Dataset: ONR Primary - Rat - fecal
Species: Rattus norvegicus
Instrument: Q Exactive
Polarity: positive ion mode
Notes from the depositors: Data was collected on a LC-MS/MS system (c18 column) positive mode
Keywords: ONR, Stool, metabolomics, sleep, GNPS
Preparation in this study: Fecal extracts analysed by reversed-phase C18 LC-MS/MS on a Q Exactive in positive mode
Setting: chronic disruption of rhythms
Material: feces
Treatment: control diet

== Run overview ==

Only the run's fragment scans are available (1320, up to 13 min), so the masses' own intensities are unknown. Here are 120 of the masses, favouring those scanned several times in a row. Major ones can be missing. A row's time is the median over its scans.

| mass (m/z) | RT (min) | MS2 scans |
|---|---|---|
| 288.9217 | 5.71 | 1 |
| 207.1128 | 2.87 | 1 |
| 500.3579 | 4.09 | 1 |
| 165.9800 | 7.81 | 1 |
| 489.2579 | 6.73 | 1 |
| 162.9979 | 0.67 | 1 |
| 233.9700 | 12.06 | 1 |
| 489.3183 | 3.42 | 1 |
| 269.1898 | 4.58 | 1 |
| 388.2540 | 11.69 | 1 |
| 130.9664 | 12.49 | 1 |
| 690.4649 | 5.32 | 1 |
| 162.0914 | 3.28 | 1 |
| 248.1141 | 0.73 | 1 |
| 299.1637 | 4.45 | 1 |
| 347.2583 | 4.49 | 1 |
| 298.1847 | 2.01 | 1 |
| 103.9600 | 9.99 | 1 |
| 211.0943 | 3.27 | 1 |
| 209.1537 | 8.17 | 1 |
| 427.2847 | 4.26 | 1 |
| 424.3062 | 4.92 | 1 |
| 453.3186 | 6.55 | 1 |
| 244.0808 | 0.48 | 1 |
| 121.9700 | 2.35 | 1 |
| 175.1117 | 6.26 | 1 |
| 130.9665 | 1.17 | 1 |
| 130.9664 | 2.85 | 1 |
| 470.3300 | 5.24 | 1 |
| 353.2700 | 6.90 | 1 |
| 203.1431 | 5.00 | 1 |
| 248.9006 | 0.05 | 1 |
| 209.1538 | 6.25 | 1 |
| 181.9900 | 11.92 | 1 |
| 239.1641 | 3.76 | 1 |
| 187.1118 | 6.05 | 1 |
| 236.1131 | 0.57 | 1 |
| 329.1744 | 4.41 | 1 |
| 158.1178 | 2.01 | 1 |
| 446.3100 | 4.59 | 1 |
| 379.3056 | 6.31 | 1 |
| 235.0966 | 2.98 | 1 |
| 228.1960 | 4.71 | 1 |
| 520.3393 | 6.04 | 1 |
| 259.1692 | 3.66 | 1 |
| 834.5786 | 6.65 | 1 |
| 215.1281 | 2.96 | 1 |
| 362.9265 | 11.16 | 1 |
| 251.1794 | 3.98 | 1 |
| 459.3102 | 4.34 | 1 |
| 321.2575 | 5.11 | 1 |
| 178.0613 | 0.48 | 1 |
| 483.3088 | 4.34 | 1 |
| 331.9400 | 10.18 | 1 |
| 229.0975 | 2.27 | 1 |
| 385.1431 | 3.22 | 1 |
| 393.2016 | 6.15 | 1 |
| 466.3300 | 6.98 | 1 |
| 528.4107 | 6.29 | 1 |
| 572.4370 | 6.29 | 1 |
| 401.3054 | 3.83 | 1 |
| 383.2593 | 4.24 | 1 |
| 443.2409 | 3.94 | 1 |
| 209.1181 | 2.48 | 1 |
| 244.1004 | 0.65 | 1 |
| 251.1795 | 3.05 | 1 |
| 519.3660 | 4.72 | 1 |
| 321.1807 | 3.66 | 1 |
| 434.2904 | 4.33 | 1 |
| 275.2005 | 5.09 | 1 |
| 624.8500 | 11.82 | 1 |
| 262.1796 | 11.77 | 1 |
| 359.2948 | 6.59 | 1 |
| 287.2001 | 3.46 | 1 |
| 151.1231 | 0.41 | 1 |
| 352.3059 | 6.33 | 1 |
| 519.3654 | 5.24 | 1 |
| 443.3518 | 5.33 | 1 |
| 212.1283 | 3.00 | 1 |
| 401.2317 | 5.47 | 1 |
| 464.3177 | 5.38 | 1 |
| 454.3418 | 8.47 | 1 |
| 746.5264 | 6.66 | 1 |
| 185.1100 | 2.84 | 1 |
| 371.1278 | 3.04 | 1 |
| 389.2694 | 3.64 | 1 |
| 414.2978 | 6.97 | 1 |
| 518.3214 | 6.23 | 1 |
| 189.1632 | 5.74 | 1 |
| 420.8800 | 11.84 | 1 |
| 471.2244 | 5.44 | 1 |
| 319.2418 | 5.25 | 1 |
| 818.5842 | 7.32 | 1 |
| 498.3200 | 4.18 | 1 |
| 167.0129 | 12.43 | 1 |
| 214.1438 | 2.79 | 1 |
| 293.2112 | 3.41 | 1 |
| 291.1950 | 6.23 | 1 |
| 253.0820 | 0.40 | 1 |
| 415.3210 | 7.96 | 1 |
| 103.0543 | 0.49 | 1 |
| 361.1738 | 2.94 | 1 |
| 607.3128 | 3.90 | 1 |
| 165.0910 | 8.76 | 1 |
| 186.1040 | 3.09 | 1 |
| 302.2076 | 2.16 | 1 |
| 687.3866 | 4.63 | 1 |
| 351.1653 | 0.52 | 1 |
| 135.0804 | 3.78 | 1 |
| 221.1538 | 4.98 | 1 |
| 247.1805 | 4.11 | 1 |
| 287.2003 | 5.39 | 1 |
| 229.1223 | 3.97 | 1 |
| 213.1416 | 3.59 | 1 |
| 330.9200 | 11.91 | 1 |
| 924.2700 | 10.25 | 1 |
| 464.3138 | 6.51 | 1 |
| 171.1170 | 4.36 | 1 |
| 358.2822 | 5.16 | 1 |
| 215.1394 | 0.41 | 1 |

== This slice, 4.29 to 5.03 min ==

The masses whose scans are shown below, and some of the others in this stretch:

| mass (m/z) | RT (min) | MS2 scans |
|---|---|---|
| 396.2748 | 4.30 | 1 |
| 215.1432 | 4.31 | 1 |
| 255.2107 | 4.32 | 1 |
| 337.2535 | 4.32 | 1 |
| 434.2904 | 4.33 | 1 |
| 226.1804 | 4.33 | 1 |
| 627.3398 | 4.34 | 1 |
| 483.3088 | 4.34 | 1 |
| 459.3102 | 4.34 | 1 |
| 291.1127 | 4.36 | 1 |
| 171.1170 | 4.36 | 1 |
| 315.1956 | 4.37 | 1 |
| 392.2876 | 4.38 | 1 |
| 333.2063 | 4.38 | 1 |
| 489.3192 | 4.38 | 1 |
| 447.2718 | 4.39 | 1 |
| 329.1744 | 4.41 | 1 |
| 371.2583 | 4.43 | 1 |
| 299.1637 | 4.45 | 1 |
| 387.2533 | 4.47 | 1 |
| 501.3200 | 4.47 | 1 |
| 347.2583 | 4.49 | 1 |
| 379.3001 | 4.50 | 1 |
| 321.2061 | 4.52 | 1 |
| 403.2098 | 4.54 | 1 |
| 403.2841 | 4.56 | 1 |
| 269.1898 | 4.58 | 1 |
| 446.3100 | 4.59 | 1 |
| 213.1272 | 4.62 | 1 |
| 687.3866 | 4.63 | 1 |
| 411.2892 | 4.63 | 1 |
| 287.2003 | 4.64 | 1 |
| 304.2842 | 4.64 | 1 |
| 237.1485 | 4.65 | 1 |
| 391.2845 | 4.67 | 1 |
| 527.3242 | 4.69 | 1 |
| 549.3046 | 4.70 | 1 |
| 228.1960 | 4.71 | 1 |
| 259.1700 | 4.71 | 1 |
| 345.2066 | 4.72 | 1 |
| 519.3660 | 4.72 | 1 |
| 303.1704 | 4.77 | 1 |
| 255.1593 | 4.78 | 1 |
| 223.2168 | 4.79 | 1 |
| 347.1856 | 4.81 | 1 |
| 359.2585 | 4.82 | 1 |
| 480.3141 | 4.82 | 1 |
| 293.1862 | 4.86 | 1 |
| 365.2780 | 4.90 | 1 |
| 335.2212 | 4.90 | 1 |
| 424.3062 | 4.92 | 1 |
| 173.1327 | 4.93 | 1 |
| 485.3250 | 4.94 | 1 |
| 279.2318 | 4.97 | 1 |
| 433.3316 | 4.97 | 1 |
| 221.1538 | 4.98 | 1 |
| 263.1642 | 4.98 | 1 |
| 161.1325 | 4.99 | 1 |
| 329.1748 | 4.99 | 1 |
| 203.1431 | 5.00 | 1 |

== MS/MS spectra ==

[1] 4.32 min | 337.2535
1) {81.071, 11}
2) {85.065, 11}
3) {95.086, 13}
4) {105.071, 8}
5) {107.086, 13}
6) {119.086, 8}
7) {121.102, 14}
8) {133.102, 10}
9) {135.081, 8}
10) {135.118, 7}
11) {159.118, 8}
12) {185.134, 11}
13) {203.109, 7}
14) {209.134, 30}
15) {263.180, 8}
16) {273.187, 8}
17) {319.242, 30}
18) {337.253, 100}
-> Ion formula probably C24H33O+. A better scan would help confirm this. Confidence 0.84.
Fragment ions:
- 337.253: precursor
- 319.242: C24H31+ loss of H2O
- 263.180: C20H23+ loss of C4H10O
- 209.134: C16H17+ loss of C8H16O
- 185.134: C14H17+ loss of C10H16O
- 135.118: C10H15+
- 135.081: C9H11O+
- 133.102: C10H13+
- 121.102: C9H13+
- 119.086: C9H11+
- 107.086: C8H11+
- 105.071: C8H9+
- 95.086: C7H11+
- 85.065: C5H9O+
- 81.071: C6H9+

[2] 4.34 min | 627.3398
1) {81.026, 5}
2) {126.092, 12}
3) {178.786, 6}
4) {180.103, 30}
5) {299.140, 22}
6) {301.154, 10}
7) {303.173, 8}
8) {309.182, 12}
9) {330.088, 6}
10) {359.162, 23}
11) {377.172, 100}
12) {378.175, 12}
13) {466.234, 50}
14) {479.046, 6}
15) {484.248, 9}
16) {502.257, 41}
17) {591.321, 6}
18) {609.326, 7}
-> Ion formula probably C33H47N4O8+. Confidence 0.63.
Fragment ions:
- 591.321: C33H43N4O6+ loss of 2 H2O
- 484.248: C31H34NO4+
- 466.234: C26H32N3O5+ loss of C7H15NO3
- 377.172: C19H25N2O6+
- 359.162: C19H23N2O5+
- 330.088: C19H12N3O3+
- 309.182: C16H25N2O4+
- 301.154: C17H21N2O3+
- 299.140: C17H19N2O3+
- 180.103: C10H14NO2+
- 126.092: C7H12NO+

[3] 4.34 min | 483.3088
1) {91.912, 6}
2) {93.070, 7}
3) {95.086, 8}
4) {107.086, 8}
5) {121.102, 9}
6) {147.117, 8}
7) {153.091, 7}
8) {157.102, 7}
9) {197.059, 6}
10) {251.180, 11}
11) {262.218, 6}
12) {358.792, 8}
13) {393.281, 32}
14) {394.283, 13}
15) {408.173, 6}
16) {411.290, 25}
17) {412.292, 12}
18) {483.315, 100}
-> Fragments with one fitting formula: 157.102 C12H13+, 153.091 C9H13O2+, 147.117 C11H15+, 121.102 C9H13+, 107.086 C8H11+, 95.086 C7H11+, 93.070 C7H9+. No formula scored well. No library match.

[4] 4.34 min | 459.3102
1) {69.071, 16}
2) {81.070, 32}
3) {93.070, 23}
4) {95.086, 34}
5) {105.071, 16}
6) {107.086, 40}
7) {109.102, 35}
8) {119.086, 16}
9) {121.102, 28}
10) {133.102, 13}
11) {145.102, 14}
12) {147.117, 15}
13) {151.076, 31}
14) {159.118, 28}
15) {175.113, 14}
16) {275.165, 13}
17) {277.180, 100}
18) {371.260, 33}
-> Fragments with one fitting formula: 147.117 C11H15+, 145.102 C11H13+, 133.102 C10H13+, 121.102 C9H13+, 119.086 C9H11+, 109.102 C8H13+, 107.086 C8H11+, 105.071 C8H9+, 95.086 C7H11+, 93.070 C7H9+, 81.070 C6H9+, 69.071 C5H9+. No formula scored well. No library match. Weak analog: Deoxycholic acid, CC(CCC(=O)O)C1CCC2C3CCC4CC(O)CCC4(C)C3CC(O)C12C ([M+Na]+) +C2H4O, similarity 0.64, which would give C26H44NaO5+.

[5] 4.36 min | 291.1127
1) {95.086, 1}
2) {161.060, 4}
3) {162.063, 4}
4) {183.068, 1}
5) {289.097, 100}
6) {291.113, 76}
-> Ion formula probably C18H15N2O2+. A better scan would help confirm this.

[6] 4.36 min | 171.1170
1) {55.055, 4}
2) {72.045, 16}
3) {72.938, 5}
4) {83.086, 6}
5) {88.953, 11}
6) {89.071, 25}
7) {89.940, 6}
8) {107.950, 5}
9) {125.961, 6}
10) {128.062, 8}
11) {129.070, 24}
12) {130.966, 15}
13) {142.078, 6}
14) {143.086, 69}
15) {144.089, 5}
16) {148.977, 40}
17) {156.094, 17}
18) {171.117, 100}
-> Ion formula probably C13H15+. Possibly formed in the source. Confidence 0.80.
Fragment ions:
- 171.117: precursor
- 156.094: C12H12+•
- 143.086: C11H11+ loss of C2H4
- 129.070: C10H9+ loss of C3H6
- 128.062: C10H8+•
- 83.086: C6H11+ loss of C7H4
- 55.055: C4H7+ loss of C9H8

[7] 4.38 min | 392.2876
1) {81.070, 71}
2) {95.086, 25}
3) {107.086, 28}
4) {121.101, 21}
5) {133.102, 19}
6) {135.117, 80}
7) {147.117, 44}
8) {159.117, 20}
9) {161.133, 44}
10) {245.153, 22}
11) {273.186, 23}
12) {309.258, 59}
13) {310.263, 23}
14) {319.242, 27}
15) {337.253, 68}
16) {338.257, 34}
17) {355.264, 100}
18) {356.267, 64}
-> Likely 12-Ketolithocholic acid, CC(CCC(=O)O)C1CCC2C3CCC4CC(O)CCC4(C)C3CC(=O)C12C or a close isomer (C24H38O4, [M+H]+). The selected precursor is its M+1 isotope peak. Confidence 0.78.

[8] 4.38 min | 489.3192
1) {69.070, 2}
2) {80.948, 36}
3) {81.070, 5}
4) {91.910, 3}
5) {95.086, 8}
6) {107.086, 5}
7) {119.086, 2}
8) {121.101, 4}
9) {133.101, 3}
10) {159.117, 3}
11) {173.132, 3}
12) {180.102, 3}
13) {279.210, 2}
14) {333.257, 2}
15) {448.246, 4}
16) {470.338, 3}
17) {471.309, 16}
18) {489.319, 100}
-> Ion C27H46NaO6+, likely [M+Na]+ of C27H46O6; structure open. Confidence 0.94.
Fragment ions:
- 489.319: precursor
- 471.309: C27H44NaO5+ loss of H2O
- 333.257: C25H33+
- 173.132: C13H17+
- 159.117: C12H15+
- 133.101: C10H13+
- 121.101: C9H13+
- 119.086: C9H11+
- 107.086: C8H11+
- 95.086: C7H11+
- 81.070: C6H9+
- 69.070: C5H9+

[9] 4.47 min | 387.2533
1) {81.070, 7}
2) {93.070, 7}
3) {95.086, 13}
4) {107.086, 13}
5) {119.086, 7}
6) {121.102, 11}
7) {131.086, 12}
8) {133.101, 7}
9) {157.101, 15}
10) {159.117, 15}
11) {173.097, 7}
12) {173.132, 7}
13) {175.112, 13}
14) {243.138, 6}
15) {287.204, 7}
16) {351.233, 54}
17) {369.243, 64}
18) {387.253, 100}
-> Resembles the [M+H]+ spectrum of Digitoxigenin (CC12CCC(O)CC1CCC1C2CCC2(C)C(C3=CC(=O)OC3)CCC12O, m/z 375.2530); the precursor differs by +C. That gives C24H34O4 ([M+H]+). The formula is firmer than the structure.
Fragment ions:
- 387.253: precursor
- 369.243: C24H33O3+ loss of H2O
- 351.233: C24H31O2+ loss of 2 H2O
- 243.138: C16H19O2+ loss of C8H16O2
- 173.132: C13H17+
- 159.117: C12H15+
- 157.101: C12H13+
- 133.101: C10H13+
- 131.086: C10H11+
- 121.102: C9H13+
- 119.086: C9H11+
- 107.086: C8H11+
- 95.086: C7H11+
- 93.070: C7H9+
- 81.070: C6H9+

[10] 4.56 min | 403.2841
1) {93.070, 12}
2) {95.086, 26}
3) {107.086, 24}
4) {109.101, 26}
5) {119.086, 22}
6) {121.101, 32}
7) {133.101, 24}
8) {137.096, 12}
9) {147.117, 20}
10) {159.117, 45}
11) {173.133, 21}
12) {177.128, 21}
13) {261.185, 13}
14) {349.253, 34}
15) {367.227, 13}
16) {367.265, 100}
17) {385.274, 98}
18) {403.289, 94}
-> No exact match. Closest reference: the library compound, CC(CCC(=O)O)C1CCC2C3CC(=O)C4CC(O)CCC4(C)C3CCC12C ([M+H-H2O]+ 373.2737), shifted by +30.0106 (+CH2O). That gives C25H39O4+. The scaffold is a hypothesis.
Fragment ions:
- 403.289: precursor
- 385.274: C25H37O3+ loss of H2O
- 367.265: C25H35O2+ loss of 2 H2O
- 349.253: C25H33O+ loss of 3 H2O
- 261.185: C17H25O2+ loss of C8H14O2
- 177.128: C12H17O+
- 173.133: C13H17+
- 159.117: C12H15+
- 147.117: C11H15+
- 137.096: C9H13O+
- 133.101: C10H13+
- 121.101: C9H13+
- 119.086: C9H11+
- 109.101: C8H13+
- 107.086: C8H11+
- 95.086: C7H11+

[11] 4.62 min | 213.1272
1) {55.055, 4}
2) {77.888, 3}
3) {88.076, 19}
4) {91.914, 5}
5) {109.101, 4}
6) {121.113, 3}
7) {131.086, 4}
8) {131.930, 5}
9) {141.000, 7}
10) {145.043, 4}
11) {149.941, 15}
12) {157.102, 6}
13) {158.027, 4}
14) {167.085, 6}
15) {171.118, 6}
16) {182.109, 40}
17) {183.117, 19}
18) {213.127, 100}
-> The ion is C15H17O+. Confidence 0.96.
Fragment ions:
- 213.127: precursor
- 183.117: C14H15+ loss of CH2O
- 182.109: C14H14+•
- 171.118: C13H15+ loss of C2H2O
- 167.085: C13H11+ loss of C2H6O
- 157.102: C12H13+ loss of C3H4O
- 131.086: C10H11+ loss of C5H6O
- 109.101: C8H13+ loss of C7H4O
- 55.055: C4H7+ loss of C11H10O

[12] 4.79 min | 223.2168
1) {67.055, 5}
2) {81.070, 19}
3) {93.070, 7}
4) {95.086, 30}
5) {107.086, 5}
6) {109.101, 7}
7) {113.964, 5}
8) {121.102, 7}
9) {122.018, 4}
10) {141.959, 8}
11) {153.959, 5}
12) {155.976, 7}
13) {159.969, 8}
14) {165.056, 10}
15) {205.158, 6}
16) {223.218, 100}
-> The ion is C14H27N2+. Confidence 0.96.
Fragment ions:
- 223.218: precursor
- 121.102: C9H13+ loss of C5H14N2
- 109.101: C8H13+ loss of C6H14N2
- 107.086: C8H11+ loss of C6H16N2
- 95.086: C7H11+ loss of C7H16N2
- 93.070: C7H9+ loss of C7H18N2
- 81.070: C6H9+ loss of C8H18N2
- 67.055: C5H7+ loss of C9H20N2

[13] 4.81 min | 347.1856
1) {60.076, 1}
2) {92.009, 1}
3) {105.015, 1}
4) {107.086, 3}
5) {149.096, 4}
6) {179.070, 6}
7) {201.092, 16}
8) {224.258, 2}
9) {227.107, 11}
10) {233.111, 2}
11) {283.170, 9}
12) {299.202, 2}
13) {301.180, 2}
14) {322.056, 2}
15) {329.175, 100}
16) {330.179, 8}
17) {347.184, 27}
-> Ion C20H27O5+, likely [M+H]+ of C20H26O5; structure open. Confidence 0.98. Likely class: Prenol lipids.
Fragment ions:
- 347.184: precursor
- 329.175: C20H25O4+ loss of H2O
- 283.170: C19H23O2+ loss of CH2O2 + H2O
- 227.107: C15H15O2+ loss of C5H12O3
- 201.092: C13H13O2+ loss of C7H14O3
- 179.070: C10H11O3+ loss of C10H16O2

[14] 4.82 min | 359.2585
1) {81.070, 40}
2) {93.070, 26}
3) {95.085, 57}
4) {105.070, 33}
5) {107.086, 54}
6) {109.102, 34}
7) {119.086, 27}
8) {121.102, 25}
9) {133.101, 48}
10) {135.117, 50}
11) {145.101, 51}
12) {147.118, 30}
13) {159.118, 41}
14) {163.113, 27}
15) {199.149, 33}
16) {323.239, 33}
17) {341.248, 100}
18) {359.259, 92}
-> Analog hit: Deoxycholic acid | CC(CCC(=O)O)C1CCC2C3CCC4CC(O)CCC4(C)C3CC(O)C12C | [M+H-H2O]+ | delta -16.0313 | -CH4. Ion formula C23H35O3+. The link is tentative.
Fragment ions:
- 359.259: precursor
- 341.248: C23H33O2+ loss of H2O
- 323.239: C23H31O+ loss of 2 H2O
- 199.149: C15H19+ loss of C8H16O3
- 159.118: C12H15+
- 147.118: C11H15+
- 145.101: C11H13+
- 135.117: C10H15+
- 133.101: C10H13+
- 121.102: C9H13+
- 119.086: C9H11+
- 109.102: C8H13+
- 107.086: C8H11+
- 105.070: C8H9+
- 95.085: C7H11+
- 93.070: C7H9+
- 81.070: C6H9+

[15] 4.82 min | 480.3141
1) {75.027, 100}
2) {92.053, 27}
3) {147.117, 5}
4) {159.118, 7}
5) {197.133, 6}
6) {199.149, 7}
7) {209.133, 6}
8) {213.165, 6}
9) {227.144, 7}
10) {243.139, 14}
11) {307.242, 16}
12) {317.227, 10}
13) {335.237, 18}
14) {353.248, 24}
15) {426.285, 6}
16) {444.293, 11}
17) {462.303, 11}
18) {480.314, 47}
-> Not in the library, but it fragments like a known compound (CSCCNC1CCC2(C)C(C1)CC(O)C1C2CC(O)C2(C)C(C(C)CCC(=O)O)CCC12) offset by -2.0157 = -H2. Likely C27H45NO4S, observed as [M+H]+. Suggests two fewer hydrogens (one more ring or double bond). Treat the relationship as a lead only.
Fragment ions:
- 480.314: precursor
- 462.303: C27H44NO3S+ loss of H2O
- 444.293: C27H42NO2S+ loss of 2 H2O
- 353.248: C24H33O2+
- 335.237: C24H31O+
- 317.227: C24H29+
- 243.139: C16H19O2+
- 227.144: C16H19O+
- 213.165: C16H21+
- 209.133: C16H17+
- 199.149: C15H19+
- 197.133: C15H17+
- 159.118: C12H15+
- 147.117: C11H15+
- 92.053: C3H10NS+
- 75.027: C3H7S+

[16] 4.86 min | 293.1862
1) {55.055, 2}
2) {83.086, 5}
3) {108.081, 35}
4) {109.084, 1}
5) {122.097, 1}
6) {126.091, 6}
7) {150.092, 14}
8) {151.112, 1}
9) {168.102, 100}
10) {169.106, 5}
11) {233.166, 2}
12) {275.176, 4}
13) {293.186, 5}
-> The ion is C16H25N2O3+. Confidence 0.98.
Fragment ions:
- 293.186: precursor
- 275.176: C16H23N2O2+ loss of H2O
- 168.102: C9H14NO2+ loss of C7H11NO
- 150.092: C9H12NO+ loss of C7H13NO2
- 126.091: C7H12NO+ loss of C9H13NO2
- 108.081: C7H10N+ loss of C9H15NO3
- 83.086: C6H11+

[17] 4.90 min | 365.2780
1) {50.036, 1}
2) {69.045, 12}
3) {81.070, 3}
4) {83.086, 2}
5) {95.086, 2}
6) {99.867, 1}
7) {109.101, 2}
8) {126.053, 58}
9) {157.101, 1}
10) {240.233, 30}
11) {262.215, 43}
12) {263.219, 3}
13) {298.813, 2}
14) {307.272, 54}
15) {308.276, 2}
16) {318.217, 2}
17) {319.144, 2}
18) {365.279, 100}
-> Lauramidopropyl betaine, CCCCCCCCCCCC(=O)NCCC[N+](C)(C)CC(=O)[O-] or a close isomer (C19H38N2O3, [M+Na]+). Confidence 0.93.
Fragment ions:
- 365.279: precursor
- 307.272: C17H36N2NaO+ loss of C2H2O2
- 262.215: C15H29NNaO+ loss of C4H9NO2
- 240.233: C15H30NO+ loss of C4H8NNaO2
- 126.053: C4H9NNaO2+
- 81.070: C6H9+
- 69.045: C3H5N2+

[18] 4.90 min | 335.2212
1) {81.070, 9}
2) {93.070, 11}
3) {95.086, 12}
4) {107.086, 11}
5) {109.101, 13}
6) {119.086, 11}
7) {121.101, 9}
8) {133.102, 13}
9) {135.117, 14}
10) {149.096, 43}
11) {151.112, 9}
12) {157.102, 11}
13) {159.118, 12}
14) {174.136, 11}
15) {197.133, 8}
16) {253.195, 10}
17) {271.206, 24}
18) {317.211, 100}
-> The ion is C20H31O4+. Confidence 1.00.
Fragment ions:
- 317.211: C20H29O3+ loss of H2O
- 271.206: C19H27O+ loss of CH2O2 + H2O
- 253.195: C19H25+
- 157.102: C12H13+ loss of C8H18O4
- 151.112: C10H15O+ loss of C10H16O3
- 149.096: C10H13O+ loss of C10H18O3
- 135.117: C10H15+
- 133.102: C10H13+
- 121.101: C9H13+
- 119.086: C9H11+
- 109.101: C8H13+
- 107.086: C8H11+
- 95.086: C7H11+
- 93.070: C7H9+
- 81.070: C6H9+

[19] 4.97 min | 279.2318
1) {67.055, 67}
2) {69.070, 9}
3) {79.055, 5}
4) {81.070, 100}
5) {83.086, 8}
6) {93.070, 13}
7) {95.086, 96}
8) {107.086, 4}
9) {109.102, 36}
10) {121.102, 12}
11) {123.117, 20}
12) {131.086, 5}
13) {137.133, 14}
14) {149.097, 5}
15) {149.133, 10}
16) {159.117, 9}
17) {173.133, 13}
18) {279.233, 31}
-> The ion is C18H31O2+. Confidence 1.00. Likely class: Fatty Acyls.
Fragment ions:
- 279.233: precursor
- 149.133: C11H17+ loss of C7H14O2
- 149.097: C10H13O+ loss of C8H18O
- 137.133: C10H17+ loss of C8H14O2
- 131.086: C10H11+
- 123.117: C9H15+ loss of C9H16O2
- 121.102: C9H13+ loss of C9H18O2
- 109.102: C8H13+ loss of C10H18O2
- 107.086: C8H11+ loss of C10H20O2
- 95.086: C7H11+ loss of C11H20O2
- 93.070: C7H9+ loss of C11H22O2
- 83.086: C6H11+ loss of C12H20O2
- 81.070: C6H9+ loss of C12H22O2
- 79.055: C6H7+
- 69.070: C5H9+
- 67.055: C5H7+

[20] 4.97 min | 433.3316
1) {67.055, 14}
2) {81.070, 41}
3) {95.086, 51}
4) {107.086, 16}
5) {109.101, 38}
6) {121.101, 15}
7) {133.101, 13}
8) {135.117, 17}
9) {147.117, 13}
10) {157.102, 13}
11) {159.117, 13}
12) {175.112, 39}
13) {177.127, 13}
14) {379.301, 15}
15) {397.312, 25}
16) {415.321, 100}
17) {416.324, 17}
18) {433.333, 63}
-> The ion is C27H45O4+. Confidence 1.00. Likely class: Steroids and steroid derivatives.
Fragment ions:
- 433.333: precursor
- 415.321: C27H43O3+ loss of H2O
- 397.312: C27H41O2+ loss of 2 H2O
- 379.301: C27H39O+ loss of 3 H2O
- 177.127: C12H17O+
- 175.112: C12H15O+
- 159.117: C12H15+
- 157.102: C12H13+
- 147.117: C11H15+
- 135.117: C10H15+
- 133.101: C10H13+
- 121.101: C9H13+
- 109.101: C8H13+
- 107.086: C8H11+
- 95.086: C7H11+
- 81.070: C6H9+
- 67.055: C5H7+

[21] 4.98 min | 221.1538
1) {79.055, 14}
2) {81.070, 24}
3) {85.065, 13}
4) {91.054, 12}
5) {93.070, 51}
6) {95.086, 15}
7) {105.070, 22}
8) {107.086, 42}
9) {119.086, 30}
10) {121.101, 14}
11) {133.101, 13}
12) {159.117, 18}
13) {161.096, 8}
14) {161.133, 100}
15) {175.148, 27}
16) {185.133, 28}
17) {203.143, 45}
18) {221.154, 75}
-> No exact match. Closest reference: Walleminone, C=C1CC(O)C(O)C(C)C(=O)CC2C1CC2(C)C ([M+H-H2O]+ 235.1693), shifted by -14.0157 (-CH2). Ion formula C14H21O2+. The link is tentative.
Fragment ions:
- 221.154: precursor
- 203.143: C14H19O+ loss of H2O
- 185.133: C14H17+ loss of 2 H2O
- 175.148: C13H19+ loss of CH2O2
- 161.133: C12H17+ loss of C2H4O2
- 161.096: C11H13O+ loss of C3H8O
- 159.117: C12H15+ loss of C2H6O2
- 133.101: C10H13+ loss of C4H8O2
- 121.101: C9H13+ loss of C5H8O2
- 119.086: C9H11+ loss of C5H10O2
- 107.086: C8H11+ loss of C6H10O2
- 105.070: C8H9+ loss of C6H12O2
- 95.086: C7H11+ loss of C7H10O2
- 93.070: C7H9+ loss of C7H12O2
- 91.054: C7H7+ loss of C7H14O2
- 81.070: C6H9+ loss of C8H12O2
- 79.055: C6H7+ loss of C8H14O2

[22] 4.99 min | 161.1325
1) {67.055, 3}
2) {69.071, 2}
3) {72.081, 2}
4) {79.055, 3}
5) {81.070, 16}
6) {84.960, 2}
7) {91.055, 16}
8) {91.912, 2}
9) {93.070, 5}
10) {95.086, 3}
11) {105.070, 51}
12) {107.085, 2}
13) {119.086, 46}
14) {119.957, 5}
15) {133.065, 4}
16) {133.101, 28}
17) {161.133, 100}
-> The ion is C12H17+. Confidence 0.99.
Fragment ions:
- 161.133: precursor
- 133.101: C10H13+ loss of C2H4
- 119.086: C9H11+ loss of C3H6
- 107.085: C8H11+ loss of C4H6
- 105.070: C8H9+ loss of C4H8
- 95.086: C7H11+ loss of C5H6
- 93.070: C7H9+ loss of C5H8
- 91.055: C7H7+ loss of C5H10
- 81.070: C6H9+ loss of C6H8
- 79.055: C6H7+ loss of C6H10
- 67.055: C5H7+ loss of C7H10

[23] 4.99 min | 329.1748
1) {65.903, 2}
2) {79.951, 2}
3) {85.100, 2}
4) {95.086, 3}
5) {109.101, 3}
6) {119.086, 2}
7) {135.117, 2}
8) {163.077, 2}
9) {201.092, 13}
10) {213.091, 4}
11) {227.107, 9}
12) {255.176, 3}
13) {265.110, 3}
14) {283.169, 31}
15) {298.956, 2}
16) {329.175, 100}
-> Ion C20H25O4+, likely [M+H]+ of C20H24O4; structure open. Confidence 0.93.
Candidates for C20H24O4 [M+H]+, with the chance of each:
- 0.19 CC1OC(=O)c2cc3c(cc21)CCC1C(C)(C(=O)O)CCCC31C
- 0.05 Cc1c2c(cc3c1CCC1C(C)(C(=O)O)CCCC31C)OC(=O)C2 (in silico)
- 0.04 CC1(C(=O)O)CCCC2(C)C3=C(CCC12)C(=O)c1occc1CC3
- 0.72 not listed
Fragment ions:
- 329.175: precursor
- 283.169: C19H23O2+ loss of CH2O2
- 227.107: C15H15O2+ loss of C5H10O2
- 213.091: C14H13O2+ loss of C6H12O2
- 201.092: C13H13O2+ loss of C7H12O2
- 135.117: C10H15+ loss of C10H10O4
- 119.086: C9H11+
- 109.101: C8H13+
- 95.086: C7H11+

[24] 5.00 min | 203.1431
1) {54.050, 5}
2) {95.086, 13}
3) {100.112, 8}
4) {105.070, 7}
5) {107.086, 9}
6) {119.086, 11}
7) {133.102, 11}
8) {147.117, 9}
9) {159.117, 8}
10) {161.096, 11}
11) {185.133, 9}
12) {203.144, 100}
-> The ion is C14H19O+. Confidence 1.00.
Fragment ions:
- 203.144: precursor
- 185.133: C14H17+ loss of H2O
- 161.096: C11H13O+ loss of C3H6
- 159.117: C12H15+ loss of C2H4O
- 147.117: C11H15+ loss of C3H4O
- 133.102: C10H13+ loss of C4H6O
- 119.086: C9H11+ loss of C5H8O
- 107.086: C8H11+ loss of C6H8O
- 105.070: C8H9+ loss of C6H10O
- 95.086: C7H11+ loss of C7H8O

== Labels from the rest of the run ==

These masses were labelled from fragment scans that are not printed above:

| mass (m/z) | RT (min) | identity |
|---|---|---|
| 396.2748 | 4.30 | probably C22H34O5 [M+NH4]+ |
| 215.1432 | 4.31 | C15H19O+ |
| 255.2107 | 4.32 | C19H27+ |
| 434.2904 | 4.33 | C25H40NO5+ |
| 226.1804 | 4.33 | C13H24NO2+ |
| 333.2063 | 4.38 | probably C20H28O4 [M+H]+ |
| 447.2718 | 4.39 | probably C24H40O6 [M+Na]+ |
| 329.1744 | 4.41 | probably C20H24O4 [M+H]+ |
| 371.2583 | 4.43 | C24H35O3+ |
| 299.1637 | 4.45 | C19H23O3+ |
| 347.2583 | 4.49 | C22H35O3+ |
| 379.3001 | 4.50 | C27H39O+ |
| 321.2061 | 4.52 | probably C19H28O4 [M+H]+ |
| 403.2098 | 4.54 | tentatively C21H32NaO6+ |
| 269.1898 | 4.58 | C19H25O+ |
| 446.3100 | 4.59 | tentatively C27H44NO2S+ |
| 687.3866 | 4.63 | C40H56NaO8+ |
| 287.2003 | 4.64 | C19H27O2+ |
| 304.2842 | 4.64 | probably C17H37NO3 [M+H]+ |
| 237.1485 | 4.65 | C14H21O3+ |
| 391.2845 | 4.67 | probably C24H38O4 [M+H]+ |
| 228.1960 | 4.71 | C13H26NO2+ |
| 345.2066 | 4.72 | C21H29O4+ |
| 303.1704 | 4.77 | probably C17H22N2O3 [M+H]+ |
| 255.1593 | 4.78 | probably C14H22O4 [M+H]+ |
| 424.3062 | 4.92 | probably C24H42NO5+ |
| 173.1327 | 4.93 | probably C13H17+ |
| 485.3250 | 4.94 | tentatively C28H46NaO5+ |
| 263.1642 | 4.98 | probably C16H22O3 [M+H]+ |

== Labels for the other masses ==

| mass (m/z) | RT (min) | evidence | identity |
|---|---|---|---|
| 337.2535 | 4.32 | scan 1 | tentatively C24H33O+ |
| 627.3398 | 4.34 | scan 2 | tentatively C33H47N4O8+ |
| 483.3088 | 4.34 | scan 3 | unknown |
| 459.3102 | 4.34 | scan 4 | unknown |
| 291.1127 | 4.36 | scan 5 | tentatively C18H15N2O2+ |
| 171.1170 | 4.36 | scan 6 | tentatively C13H15+ |
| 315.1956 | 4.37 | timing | probably [M+H-H2O]+ of the molecule that gives 333.2063 (C20H28O4) |
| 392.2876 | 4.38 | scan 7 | perhaps an isotope peak of C24H39O4+ |
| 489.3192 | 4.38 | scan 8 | probably C27H46O6 [M+Na]+ |
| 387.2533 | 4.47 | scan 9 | probably C24H34O4 [M+H]+ |
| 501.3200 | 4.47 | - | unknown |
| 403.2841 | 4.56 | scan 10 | C25H39O4+ |
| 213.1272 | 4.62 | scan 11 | C15H17O+ |
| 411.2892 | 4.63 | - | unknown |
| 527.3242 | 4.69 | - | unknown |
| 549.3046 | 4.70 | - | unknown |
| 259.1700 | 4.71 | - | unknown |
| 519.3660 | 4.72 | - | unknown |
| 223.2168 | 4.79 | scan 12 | C14H27N2+ |
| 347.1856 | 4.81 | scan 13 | probably C20H26O5 [M+H]+ |
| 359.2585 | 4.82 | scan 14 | C23H35O3+ |
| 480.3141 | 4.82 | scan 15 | probably C27H45NO4S [M+H]+ |
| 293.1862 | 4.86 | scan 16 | C16H25N2O3+ |
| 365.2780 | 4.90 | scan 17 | Lauramidopropyl betaine or an isomer, C19H38N2O3 [M+Na]+, usually a lab contaminant |
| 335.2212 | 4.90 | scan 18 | C20H31O4+ |
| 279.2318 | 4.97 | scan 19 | C18H31O2+ |
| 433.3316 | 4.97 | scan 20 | C27H45O4+ |
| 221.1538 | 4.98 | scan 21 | C14H21O2+ |
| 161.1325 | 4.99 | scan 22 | C12H17+ |
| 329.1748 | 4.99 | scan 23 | probably C20H24O4 [M+H]+ |
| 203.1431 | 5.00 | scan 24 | C14H19O+ |

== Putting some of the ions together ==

- At 4.38 min, 2 masses probably come from one molecule, C20H28O4: 333.2063 [M+H]+ and 315.1956 [M+H-H2O]+.